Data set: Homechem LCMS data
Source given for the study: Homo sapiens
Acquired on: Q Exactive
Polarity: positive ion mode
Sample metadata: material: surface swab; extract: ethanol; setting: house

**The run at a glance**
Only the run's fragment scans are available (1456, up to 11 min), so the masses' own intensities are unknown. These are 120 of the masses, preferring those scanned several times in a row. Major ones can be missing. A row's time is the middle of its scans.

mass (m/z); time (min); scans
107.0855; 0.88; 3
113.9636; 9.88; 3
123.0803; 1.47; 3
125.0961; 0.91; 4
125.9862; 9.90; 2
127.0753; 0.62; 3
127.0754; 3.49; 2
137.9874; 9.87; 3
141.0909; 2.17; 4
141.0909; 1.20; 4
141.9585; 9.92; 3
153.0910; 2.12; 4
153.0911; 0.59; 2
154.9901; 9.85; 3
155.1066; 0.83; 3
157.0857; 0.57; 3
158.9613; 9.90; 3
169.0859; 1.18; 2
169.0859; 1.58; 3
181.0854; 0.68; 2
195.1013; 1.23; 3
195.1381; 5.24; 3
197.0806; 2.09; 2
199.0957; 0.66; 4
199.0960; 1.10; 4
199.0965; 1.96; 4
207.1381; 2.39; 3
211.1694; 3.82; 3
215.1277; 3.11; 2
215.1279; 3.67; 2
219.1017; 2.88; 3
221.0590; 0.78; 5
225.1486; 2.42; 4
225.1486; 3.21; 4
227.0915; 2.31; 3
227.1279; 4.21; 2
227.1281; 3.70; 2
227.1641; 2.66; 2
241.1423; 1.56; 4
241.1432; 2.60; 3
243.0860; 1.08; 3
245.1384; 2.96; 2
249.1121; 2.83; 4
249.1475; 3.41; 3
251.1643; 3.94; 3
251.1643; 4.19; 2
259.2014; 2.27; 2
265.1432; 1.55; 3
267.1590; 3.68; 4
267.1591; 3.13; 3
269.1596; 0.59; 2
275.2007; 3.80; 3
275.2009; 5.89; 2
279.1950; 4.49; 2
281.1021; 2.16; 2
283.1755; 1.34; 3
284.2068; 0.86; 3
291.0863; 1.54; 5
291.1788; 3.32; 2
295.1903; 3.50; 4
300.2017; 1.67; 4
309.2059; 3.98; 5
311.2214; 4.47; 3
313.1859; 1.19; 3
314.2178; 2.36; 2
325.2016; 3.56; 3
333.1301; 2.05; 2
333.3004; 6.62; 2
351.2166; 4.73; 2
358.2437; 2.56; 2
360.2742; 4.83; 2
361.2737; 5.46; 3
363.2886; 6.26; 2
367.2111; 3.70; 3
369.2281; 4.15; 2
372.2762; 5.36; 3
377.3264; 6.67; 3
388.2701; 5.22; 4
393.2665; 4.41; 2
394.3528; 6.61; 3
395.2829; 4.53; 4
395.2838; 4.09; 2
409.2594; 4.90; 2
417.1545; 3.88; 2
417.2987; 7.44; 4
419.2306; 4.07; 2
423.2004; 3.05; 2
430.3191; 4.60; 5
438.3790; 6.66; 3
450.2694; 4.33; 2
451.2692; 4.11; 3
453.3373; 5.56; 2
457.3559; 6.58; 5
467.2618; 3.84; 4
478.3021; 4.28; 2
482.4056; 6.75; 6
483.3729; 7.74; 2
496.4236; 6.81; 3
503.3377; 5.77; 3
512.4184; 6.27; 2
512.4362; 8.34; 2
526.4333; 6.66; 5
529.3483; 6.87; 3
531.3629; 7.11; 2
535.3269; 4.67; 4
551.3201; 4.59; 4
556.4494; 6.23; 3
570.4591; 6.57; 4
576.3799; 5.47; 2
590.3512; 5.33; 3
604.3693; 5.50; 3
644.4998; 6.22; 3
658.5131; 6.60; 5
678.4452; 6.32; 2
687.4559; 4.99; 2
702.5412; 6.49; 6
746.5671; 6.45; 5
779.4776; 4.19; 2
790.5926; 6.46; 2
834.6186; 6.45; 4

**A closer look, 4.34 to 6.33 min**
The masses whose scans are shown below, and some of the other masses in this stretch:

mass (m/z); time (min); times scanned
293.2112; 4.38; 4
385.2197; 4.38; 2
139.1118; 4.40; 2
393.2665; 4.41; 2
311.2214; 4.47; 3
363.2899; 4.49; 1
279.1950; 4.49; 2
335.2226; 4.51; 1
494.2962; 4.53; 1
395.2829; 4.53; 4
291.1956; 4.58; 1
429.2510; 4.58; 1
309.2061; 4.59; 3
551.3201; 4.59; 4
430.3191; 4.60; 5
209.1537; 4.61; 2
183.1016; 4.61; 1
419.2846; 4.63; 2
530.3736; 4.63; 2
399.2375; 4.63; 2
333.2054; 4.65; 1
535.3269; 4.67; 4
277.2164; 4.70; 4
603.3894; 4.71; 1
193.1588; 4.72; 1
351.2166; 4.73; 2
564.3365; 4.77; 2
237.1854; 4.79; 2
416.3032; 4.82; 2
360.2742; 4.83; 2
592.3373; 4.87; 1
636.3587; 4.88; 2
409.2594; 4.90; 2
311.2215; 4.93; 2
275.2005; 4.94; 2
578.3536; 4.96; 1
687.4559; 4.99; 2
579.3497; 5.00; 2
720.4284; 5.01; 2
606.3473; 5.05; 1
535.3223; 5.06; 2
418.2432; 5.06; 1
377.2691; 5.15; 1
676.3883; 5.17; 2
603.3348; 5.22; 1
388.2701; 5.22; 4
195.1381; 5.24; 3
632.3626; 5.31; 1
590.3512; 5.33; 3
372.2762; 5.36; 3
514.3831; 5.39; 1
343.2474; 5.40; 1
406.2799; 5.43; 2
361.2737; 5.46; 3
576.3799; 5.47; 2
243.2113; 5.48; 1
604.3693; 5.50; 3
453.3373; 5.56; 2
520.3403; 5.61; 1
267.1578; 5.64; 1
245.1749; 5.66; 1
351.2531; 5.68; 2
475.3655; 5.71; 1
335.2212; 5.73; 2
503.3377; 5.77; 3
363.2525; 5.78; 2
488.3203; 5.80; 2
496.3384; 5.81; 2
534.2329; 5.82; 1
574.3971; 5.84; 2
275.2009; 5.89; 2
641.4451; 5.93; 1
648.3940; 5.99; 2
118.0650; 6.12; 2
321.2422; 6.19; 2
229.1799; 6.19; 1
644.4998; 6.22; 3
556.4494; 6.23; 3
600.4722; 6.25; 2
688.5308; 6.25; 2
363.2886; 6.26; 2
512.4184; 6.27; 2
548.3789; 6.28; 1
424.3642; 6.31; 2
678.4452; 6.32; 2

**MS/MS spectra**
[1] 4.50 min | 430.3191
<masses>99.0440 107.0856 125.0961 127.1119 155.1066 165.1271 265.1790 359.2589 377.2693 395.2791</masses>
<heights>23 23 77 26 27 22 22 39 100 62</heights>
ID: C23H44NO6+; most likely C23H40O6 as [M+NH4]+. No structure assigned. Confidence 0.90.
Peak assignments: 99.0440 C5H7O2+; 107.0856 C8H11+; 127.1119 C8H15O+; 155.1066 C9H15O2+; 165.1271 C11H17O+; 359.2589 C23H35O3+; 377.2693 C23H37O4+ (2 H2O + NH3 lost); 395.2791 C23H39O5+ (H2O + NH3 lost)

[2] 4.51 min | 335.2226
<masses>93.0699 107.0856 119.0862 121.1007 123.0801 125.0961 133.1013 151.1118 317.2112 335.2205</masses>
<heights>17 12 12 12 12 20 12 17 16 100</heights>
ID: The ion is C20H31O4+. Confidence 1.00.
Peak assignments: 93.0699 C7H9+; 107.0856 C8H11+; 119.0862 C9H11+; 123.0801 C8H11O+; 133.1013 C10H13+; 151.1118 C10H15O+; 317.2112 C20H29O3+ (H2O lost); 335.2205 C20H31O4+ precursor

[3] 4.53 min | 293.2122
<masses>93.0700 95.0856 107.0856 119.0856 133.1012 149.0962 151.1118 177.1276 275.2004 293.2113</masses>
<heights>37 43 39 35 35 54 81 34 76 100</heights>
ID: The ion is C18H29O3+. Confidence 1.00. Class: Fatty Acyls.
Peak assignments: 93.0700 C7H9+; 95.0856 C7H11+; 107.0856 C8H11+; 119.0856 C9H11+; 133.1012 C10H13+; 149.0962 C10H13O+; 151.1118 C10H15O+; 177.1276 C12H17O+; 275.2004 C18H27O2+ (H2O lost); 293.2113 C18H29O3+ precursor

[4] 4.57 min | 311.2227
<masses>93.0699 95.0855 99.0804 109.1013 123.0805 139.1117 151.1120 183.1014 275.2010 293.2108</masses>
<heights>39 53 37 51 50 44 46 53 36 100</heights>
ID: The ion is C18H31O4+. Confidence 1.00. Class: Fatty Acyls.
Peak assignments: 93.0699 C7H9+; 95.0855 C7H11+; 99.0804 C6H11O+; 109.1013 C8H13+; 123.0805 C8H11O+; 139.1117 C9H15O+; 151.1120 C10H15O+; 183.1014 C10H15O3+; 275.2010 C18H27O2+ (2 H2O lost); 293.2108 C18H29O3+ (H2O lost)

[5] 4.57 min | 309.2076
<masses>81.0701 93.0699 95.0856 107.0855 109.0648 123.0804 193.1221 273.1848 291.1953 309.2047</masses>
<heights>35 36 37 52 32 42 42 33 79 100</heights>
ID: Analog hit: FA 18:3;O2 | [M+H-H2O]+ | delta +15.9949 | +O. Ion formula C18H29O4+. Most simply an extra oxygen (hydroxylated or oxidized form), position undetermined. The formula is firmer than the structure.
Peak assignments: 81.0701 C6H9+; 93.0699 C7H9+; 95.0856 C7H11+; 107.0855 C8H11+; 109.0648 C7H9O+; 123.0804 C8H11O+; 193.1221 C12H17O2+; 291.1953 C18H27O3+ (H2O lost); 309.2047 C18H29O4+ precursor

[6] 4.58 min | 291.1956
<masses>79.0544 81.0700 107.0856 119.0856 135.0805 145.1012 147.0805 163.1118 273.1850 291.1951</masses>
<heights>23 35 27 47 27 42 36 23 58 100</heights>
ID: The ion is C18H27O3+. Confidence 1.00.
Peak assignments: 79.0544 C6H7+; 81.0700 C6H9+; 107.0856 C8H11+; 119.0856 C9H11+; 135.0805 C9H11O+; 145.1012 C11H13+; 147.0805 C10H11O+; 163.1118 C11H15O+; 273.1850 C18H25O2+ (H2O lost); 291.1951 C18H27O3+ precursor

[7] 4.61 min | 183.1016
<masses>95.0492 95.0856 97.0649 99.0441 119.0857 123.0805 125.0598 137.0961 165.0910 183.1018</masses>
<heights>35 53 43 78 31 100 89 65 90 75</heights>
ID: The ion is C10H15O3+. Confidence 1.00.
Peak assignments: 95.0492 C6H7O+ (C4H8O2 lost); 95.0856 C7H11+ (C3H4O3 lost); 97.0649 C6H9O+ (C4H6O2 lost); 99.0441 C5H7O2+ (C5H8O lost); 119.0857 C9H11+ (CH2O2 + H2O lost); 123.0805 C8H11O+ (C2H4O2 lost); 125.0598 C7H9O2+ (C3H6O lost); 137.0961 C9H13O+ (CH2O2 lost); 165.0910 C10H13O2+ (H2O lost); 183.1018 C10H15O3+ precursor

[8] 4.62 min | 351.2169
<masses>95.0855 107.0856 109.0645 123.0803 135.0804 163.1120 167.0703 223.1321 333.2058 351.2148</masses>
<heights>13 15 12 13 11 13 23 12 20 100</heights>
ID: Ion formula probably C20H31O5+. Confidence 0.75.
Peak assignments: 95.0855 C7H11+; 107.0856 C8H11+; 109.0645 C7H9O+; 123.0803 C8H11O+; 135.0804 C9H11O+; 163.1120 C11H15O+; 167.0703 C9H11O3+; 223.1321 C13H19O3+; 333.2058 C20H29O4+ (H2O lost); 351.2148 C20H31O5+ precursor

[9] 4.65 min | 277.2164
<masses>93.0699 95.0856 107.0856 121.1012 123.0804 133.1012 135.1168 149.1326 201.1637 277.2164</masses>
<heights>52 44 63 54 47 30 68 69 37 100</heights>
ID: The ion is C18H29O2+. Confidence 1.00. Class: Prenol lipids.
Peak assignments: 93.0699 C7H9+; 95.0856 C7H11+; 107.0856 C8H11+; 123.0804 C8H11O+; 133.1012 C10H13+; 135.1168 C10H15+; 149.1326 C11H17+; 201.1637 C15H21+ (C3H8O2 lost); 277.2164 C18H29O2+ precursor

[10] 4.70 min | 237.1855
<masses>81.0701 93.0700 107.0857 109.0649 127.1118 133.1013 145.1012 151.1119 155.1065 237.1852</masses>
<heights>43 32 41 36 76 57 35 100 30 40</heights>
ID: The ion is C15H25O2+. Confidence 1.00.
Peak assignments: 81.0701 C6H9+; 93.0700 C7H9+; 107.0857 C8H11+; 109.0649 C7H9O+; 127.1118 C8H15O+; 133.1013 C10H13+; 151.1119 C10H15O+ (C5H10O lost); 155.1065 C9H15O2+ (C6H10 lost); 237.1852 C15H25O2+ precursor

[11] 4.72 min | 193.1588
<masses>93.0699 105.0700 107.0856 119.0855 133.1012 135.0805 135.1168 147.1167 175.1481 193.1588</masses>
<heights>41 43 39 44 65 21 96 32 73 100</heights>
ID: The ion is C13H21O+. Confidence 1.00.
Peak assignments: 93.0699 C7H9+; 105.0700 C8H9+ (C5H12O lost); 107.0856 C8H11+ (C5H10O lost); 119.0855 C9H11+ (C4H10O lost); 133.1012 C10H13+ (C3H8O lost); 135.0805 C9H11O+ (C4H10 lost); 135.1168 C10H15+ (C3H6O lost); 147.1167 C11H15+ (C2H6O lost); 175.1481 C13H19+ (H2O lost); 193.1588 C13H21O+ precursor

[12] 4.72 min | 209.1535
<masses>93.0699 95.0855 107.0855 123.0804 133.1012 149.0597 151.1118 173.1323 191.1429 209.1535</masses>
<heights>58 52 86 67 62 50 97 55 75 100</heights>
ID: The ion is C13H21O2+. Confidence 1.00.
Peak assignments: 93.0699 C7H9+; 95.0855 C7H11+; 107.0855 C8H11+; 123.0804 C8H11O+ (C5H10O lost); 133.1012 C10H13+ (C3H8O2 lost); 151.1118 C10H15O+ (C3H6O lost); 173.1323 C13H17+ (2 H2O lost); 191.1429 C13H19O+ (H2O lost); 209.1535 C13H21O2+ precursor

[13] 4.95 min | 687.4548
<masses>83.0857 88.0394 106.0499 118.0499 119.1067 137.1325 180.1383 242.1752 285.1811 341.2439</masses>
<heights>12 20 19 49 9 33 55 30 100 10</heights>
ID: C34H63N4O10+; most likely C34H62N4O10 as [M+H]+. No structure assigned. Confidence 0.82. Class: Carboxylic acids and derivatives.
Peak assignments: 83.0857 C6H11+; 88.0394 C3H6NO2+; 106.0499 C3H8NO3+; 118.0499 C4H8NO3+; 119.1067 C6H15O2+; 137.1325 C10H17+; 180.1383 C11H18NO+; 242.1752 C13H24NO3+; 285.1811 C14H25N2O4+; 341.2439 C18H33N2O4+
Possible structures for C34H62N4O10 [M+H]+ (probability): CC1(C)CC(NC(=O)OCCCCCCOC(=O)NC2CC(C)(C)CC(C)(CNC(=O)OCCO)C2)CC(C)(CNC(=O)OCCO)C1 (in silico): 0.15; CC1(C)CC(NC(=O)OCCO)CC(C)(CNC(=O)OCCCCCCOC(=O)NCC2(C)CC(NC(=O)OCCO)CC(C)(C)C2)C1 (in silico): 0.03; something else: 0.82

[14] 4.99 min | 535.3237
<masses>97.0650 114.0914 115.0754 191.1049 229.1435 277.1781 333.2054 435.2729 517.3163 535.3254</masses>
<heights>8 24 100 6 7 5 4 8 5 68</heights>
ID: Ion formula probably C30H47O8+. A better scan would help confirm this. Confidence 0.65.
Peak assignments: 97.0650 C6H9O+; 115.0754 C6H11O2+; 229.1435 C12H21O4+; 333.2054 C20H29O4+; 435.2729 C25H39O6+; 517.3163 C30H45O7+ (H2O lost); 535.3254 C30H47O8+ precursor
Possible structures for C30H46O8 [M+H]+ (probability): Cucurbitacin H, CC1(C)C(=O)C(O)CC2C1=CCC1C2(C)C(=O)CC2(C)C(C(C)(O)C(=O)CC(O)C(C)(C)O)C(O)CC12C: 0.08; CC(C)(O)C(O)CC(=O)C(C)(O)C1C(O)CC2(C)C3CC=C4C(CC(=O)C(O)C4(C)C)C3(C)C(=O)CC12C: 0.06; something else: 0.86

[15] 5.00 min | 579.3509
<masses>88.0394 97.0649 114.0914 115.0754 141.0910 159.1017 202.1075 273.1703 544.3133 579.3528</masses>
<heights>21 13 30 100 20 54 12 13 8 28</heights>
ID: By mass alone: 159.1017 C8H15O3+, 141.0910 C8H13O2+, 115.0754 C6H11O2+, 114.0914 C6H12NO+, 97.0649 C6H9O+, 88.0394 C3H6NO2+.

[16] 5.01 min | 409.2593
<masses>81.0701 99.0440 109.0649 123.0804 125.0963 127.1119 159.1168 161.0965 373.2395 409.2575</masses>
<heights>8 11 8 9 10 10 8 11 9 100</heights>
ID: The ion is C23H37O6+. A better scan would help confirm this. Confidence 0.92.
Peak assignments: 81.0701 C6H9+; 99.0440 C5H7O2+; 109.0649 C7H9O+; 123.0804 C8H11O+; 127.1119 C8H15O+; 159.1168 C12H15+; 161.0965 C11H13O+; 409.2575 C23H37O6+ precursor

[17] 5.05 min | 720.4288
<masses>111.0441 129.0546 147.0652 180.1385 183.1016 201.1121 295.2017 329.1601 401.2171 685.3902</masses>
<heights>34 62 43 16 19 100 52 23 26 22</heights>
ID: Ion formula probably C34H62N3O13+. Confidence 0.64.
Peak assignments: 111.0441 C6H7O2+; 129.0546 C6H9O3+; 147.0652 C6H11O4+; 180.1385 C11H18NO+; 183.1016 C10H15O3+; 201.1121 C10H17O4+; 295.2017 C16H27N2O3+; 329.1601 C16H25O7+; 401.2171 C20H33O8+; 685.3902 C34H57N2O12+ (H2O + NH3 lost)

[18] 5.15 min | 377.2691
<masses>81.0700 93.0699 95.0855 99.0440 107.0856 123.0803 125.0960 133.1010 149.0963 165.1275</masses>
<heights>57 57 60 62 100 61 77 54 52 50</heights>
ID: Ion formula probably C23H37O4+. A better scan would help confirm this. Confidence 0.78.
Peak assignments: 81.0700 C6H9+; 93.0699 C7H9+; 95.0855 C7H11+; 99.0440 C5H7O2+; 107.0856 C8H11+; 123.0803 C8H11O+; 133.1010 C10H13+; 149.0963 C10H13O+; 165.1275 C11H17O+

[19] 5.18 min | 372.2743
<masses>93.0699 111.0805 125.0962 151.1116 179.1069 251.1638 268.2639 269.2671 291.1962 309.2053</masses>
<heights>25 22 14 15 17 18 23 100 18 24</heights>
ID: By mass alone: 151.1116 C10H15O+, 111.0805 C7H11O+, 93.0699 C7H9+.

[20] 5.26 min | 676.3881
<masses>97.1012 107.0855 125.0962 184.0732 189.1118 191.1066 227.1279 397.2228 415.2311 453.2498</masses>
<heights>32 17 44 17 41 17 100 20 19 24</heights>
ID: By mass alone: 107.0855 C8H11+, 97.1012 C7H13+. Candidate ion formulas, none certain: C33H58NO13+, score 0.13.

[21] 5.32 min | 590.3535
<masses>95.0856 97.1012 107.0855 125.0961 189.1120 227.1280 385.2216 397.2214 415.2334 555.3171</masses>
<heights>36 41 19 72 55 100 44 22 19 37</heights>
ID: Ion formula probably C29H52NO11+. This ion alone may not settle the call. Confidence 0.64.
Peak assignments: 95.0856 C7H11+; 97.1012 C7H13+; 107.0855 C8H11+; 189.1120 C9H17O4+; 227.1280 C12H19O4+; 385.2216 C20H33O7+; 397.2214 C21H33O7+; 415.2334 C21H35O8+; 555.3171 C29H47O10+ (H2O + NH3 lost)

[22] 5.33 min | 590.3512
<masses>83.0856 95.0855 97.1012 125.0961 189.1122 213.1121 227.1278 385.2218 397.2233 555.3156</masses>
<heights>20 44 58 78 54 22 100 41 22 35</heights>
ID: Neutral losses: H2O + NH3 to 555.3156. By mass alone: 97.1012 C7H13+, 95.0855 C7H11+, 83.0856 C6H11+. Candidate ion formulas, none certain: C29H52NO11+, score 0.08.

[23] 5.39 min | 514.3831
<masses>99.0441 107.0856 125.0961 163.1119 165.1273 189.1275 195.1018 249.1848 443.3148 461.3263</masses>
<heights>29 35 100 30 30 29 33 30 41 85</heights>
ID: By mass alone: 165.1273 C11H17O+, 163.1119 C11H15O+, 107.0856 C8H11+, 99.0441 C5H7O2+.

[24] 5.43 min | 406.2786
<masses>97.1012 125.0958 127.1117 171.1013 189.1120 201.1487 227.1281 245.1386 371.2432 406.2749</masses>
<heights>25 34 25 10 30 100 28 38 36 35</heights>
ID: Ion formula probably C20H40NO7+.
Peak assignments: 97.1012 C7H13+; 127.1117 C8H15O+; 171.1013 C9H15O3+; 189.1120 C9H17O4+; 201.1487 C11H21O3+; 245.1386 C12H21O5+; 371.2432 C20H35O6+ (H2O + NH3 lost)

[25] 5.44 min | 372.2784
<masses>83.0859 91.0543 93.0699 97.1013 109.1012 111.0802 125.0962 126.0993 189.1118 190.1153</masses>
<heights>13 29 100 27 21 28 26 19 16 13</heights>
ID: By mass alone: 109.1012 C8H13+, 97.1013 C7H13+, 93.0699 C7H9+, 91.0543 C7H7+, 83.0859 C6H11+.

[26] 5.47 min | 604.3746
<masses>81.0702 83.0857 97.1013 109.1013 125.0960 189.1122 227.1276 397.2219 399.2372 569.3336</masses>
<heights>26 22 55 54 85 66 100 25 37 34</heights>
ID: By mass alone: 109.1013 C8H13+, 97.1013 C7H13+, 83.0857 C6H11+, 81.0702 C6H9+.

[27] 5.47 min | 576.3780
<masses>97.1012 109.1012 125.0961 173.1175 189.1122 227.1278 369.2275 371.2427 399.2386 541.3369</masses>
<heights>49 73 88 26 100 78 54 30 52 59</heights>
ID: Ion formula probably C29H54NO10+.
Peak assignments: 97.1012 C7H13+; 109.1012 C8H13+; 173.1175 C9H17O3+; 189.1122 C9H17O4+; 227.1278 C12H19O4+; 369.2275 C20H33O6+; 371.2427 C20H35O6+; 399.2386 C21H35O7+; 541.3369 C29H49O9+ (H2O + NH3 lost)

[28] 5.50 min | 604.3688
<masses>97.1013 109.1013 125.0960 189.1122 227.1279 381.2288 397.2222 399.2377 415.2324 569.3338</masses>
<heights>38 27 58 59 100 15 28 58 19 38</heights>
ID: Ion formula probably C30H54NO11+.
Peak assignments: 97.1013 C7H13+; 109.1013 C8H13+; 189.1122 C9H17O4+; 227.1279 C12H19O4+; 381.2288 C21H33O6+; 397.2222 C21H33O7+; 399.2377 C21H35O7+; 415.2324 C21H35O8+; 569.3338 C30H49O10+ (H2O + NH3 lost)

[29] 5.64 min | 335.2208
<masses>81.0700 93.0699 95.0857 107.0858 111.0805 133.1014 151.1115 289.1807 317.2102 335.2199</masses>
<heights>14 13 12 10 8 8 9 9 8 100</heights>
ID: A weak lead: FA 20:5;O2, C20H30O4, [M+H]+. Confidence 0.70.
Peak assignments: 81.0700 C6H9+; 93.0699 C7H9+; 95.0857 C7H11+; 107.0858 C8H11+; 111.0805 C7H11O+; 133.1014 C10H13+; 151.1115 C10H15O+; 289.1807 C18H25O3+ (C2H6O lost); 317.2102 C20H29O3+ (H2O lost); 335.2199 C20H31O4+ precursor

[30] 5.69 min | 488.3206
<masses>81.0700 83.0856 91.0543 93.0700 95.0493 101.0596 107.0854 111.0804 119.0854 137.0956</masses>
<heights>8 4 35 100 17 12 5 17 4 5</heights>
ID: By mass alone: 111.0804 C7H11O+, 101.0596 C5H9O2+, 95.0493 C6H7O+, 93.0700 C7H9+, 91.0543 C7H7+, 81.0700 C6H9+. Candidate ion formulas, none certain: C25H46NO8+, score 0.39.

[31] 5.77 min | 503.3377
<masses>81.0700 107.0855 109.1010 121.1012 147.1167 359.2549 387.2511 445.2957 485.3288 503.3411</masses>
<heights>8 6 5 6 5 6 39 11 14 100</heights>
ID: Neutral losses: H2O to 485.3288. By mass alone: 147.1167 C11H15+, 109.1010 C8H13+, 107.0855 C8H11+, 81.0700 C6H9+.

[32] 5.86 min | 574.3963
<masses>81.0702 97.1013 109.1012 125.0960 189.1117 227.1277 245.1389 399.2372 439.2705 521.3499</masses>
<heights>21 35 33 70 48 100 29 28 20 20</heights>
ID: Candidate ion formulas, none certain: C30H56NO9+, score 0.54. Assuming C30H56NO9+: assigned ions: 399.2372 C21H35O7+, 245.1389 C12H21O5+, 227.1277 C12H19O4+, 189.1117 C9H17O4+, 109.1012 C8H13+, 97.1013 C7H13+, 81.0702 C6H9+.

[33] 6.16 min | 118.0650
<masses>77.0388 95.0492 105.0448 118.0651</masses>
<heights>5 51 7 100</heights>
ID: Ion formula probably C8H8N+.

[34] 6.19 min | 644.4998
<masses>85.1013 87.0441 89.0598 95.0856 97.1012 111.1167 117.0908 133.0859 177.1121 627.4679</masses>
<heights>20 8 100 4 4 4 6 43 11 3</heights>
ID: By mass alone: 133.0859 C6H13O3+, 89.0598 C4H9O2+, 87.0441 C4H7O2+, 85.1013 C6H13+.

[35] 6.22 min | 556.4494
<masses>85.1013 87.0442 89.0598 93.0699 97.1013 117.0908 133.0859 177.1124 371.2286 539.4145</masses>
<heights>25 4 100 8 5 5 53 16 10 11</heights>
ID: By mass alone: 133.0859 C6H13O3+, 97.1013 C7H13+, 93.0699 C7H9+, 89.0598 C4H9O2+, 85.1013 C6H13+.

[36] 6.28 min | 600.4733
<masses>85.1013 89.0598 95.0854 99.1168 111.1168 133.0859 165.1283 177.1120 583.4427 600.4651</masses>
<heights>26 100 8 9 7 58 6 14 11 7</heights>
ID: By mass alone: 133.0859 C6H13O3+, 111.1168 C8H15+, 99.1168 C7H15+, 95.0854 C7H11+, 89.0598 C4H9O2+, 85.1013 C6H13+.

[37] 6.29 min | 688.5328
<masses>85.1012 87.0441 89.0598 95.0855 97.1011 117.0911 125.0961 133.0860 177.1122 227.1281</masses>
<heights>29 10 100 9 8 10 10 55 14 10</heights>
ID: By mass alone: 133.0860 C6H13O3+, 117.0911 C6H13O2+, 97.1011 C7H13+, 95.0855 C7H11+, 89.0598 C4H9O2+, 87.0441 C4H7O2+, 85.1012 C6H13+. Candidate ion formulas, none certain: C38H74NO9+, score 0.18.

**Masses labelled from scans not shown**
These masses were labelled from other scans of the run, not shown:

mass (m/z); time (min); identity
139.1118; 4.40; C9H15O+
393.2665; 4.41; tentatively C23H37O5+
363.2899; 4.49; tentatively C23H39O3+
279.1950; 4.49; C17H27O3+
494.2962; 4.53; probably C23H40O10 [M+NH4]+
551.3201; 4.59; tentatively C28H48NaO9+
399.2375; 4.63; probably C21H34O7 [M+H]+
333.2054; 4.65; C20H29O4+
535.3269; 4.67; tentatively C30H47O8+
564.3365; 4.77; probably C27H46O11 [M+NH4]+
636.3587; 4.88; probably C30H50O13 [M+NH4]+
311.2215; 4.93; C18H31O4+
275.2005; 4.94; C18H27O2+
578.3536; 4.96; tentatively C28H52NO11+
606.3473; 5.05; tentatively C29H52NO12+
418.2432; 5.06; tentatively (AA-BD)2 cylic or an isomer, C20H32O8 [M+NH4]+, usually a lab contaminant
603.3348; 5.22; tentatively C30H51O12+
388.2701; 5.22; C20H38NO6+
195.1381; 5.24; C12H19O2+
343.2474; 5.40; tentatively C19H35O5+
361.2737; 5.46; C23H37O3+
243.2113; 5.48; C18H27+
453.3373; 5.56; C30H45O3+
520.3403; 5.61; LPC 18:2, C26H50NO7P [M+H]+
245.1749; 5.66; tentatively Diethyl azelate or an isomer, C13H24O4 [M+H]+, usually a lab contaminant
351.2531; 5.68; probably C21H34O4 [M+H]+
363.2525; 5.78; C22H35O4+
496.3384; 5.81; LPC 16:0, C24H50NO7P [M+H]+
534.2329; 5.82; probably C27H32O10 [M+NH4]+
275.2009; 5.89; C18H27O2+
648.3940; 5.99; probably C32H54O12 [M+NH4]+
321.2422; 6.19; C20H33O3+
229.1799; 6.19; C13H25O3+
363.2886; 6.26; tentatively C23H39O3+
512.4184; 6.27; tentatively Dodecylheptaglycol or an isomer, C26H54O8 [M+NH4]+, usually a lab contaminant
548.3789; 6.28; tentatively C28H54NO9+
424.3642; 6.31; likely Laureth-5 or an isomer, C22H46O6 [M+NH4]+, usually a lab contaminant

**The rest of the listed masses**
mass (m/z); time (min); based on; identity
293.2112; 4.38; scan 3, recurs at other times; C18H29O3+ (perhaps background, or a peak's tail)
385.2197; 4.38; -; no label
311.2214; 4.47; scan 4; C18H31O4+
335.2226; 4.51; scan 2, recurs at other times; C20H31O4+ (perhaps background, or a peak's tail)
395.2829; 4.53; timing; probably [M+H-H2O]+ of the molecule that gives 430.3191 (C23H40O6)
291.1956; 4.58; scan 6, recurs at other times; C18H27O3+ (perhaps background, or a peak's tail)
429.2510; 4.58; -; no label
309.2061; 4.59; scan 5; C18H29O4+
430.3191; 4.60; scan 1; probably C23H40O6 [M+NH4]+
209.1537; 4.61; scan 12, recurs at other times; C13H21O2+ (perhaps background, or a peak's tail)
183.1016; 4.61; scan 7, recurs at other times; C10H15O3+ (perhaps background, or a peak's tail)
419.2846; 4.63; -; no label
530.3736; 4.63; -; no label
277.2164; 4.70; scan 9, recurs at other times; C18H29O2+ (perhaps background, or a peak's tail)
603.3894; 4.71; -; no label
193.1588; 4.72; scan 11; C13H21O+
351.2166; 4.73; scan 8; tentatively C20H31O5+
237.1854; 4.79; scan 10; C15H25O2+
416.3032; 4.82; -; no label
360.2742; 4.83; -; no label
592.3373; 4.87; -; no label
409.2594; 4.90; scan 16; probably C23H37O6+
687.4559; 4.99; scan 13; probably C34H62N4O10 [M+H]+
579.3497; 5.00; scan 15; no label
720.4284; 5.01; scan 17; tentatively C34H62N3O13+
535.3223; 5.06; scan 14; tentatively C30H47O8+
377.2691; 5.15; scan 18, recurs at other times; tentatively C23H37O4+ (perhaps background, or a peak's tail)
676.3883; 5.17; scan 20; no label
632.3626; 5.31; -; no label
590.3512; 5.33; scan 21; tentatively C29H52NO11+
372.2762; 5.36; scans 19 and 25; no label
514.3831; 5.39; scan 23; no label
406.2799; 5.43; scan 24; tentatively C20H40NO7+
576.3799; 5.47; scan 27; tentatively C29H54NO10+
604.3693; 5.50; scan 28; tentatively C30H54NO11+
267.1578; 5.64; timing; probably [M+Na]+ of the molecule that gives 245.1749 (tentatively Diethyl azelate or an isomer), usually a lab contaminant
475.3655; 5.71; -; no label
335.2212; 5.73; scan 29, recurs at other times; tentatively FA 20:5;O2, C20H30O4 [M+H]+ (perhaps background, or a peak's tail)
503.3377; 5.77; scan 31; no label
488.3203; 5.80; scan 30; no label
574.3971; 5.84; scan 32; no label
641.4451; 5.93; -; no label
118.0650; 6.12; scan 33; tentatively C8H8N+
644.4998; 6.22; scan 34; no label
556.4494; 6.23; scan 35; no label
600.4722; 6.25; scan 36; no label
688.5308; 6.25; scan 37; no label
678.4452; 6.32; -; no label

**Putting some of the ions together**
- At 4.60 min, 2 masses probably come from one molecule, C23H40O6: 430.3191 [M+NH4]+ and 395.2829 [M+H-H2O]+.
- At 5.66 min, 2 masses probably come from one molecule, tentatively Diethyl azelate or an isomer (C13H24O4), usually a lab contaminant: 245.1749 [M+H]+ and 267.1578 [M+Na]+.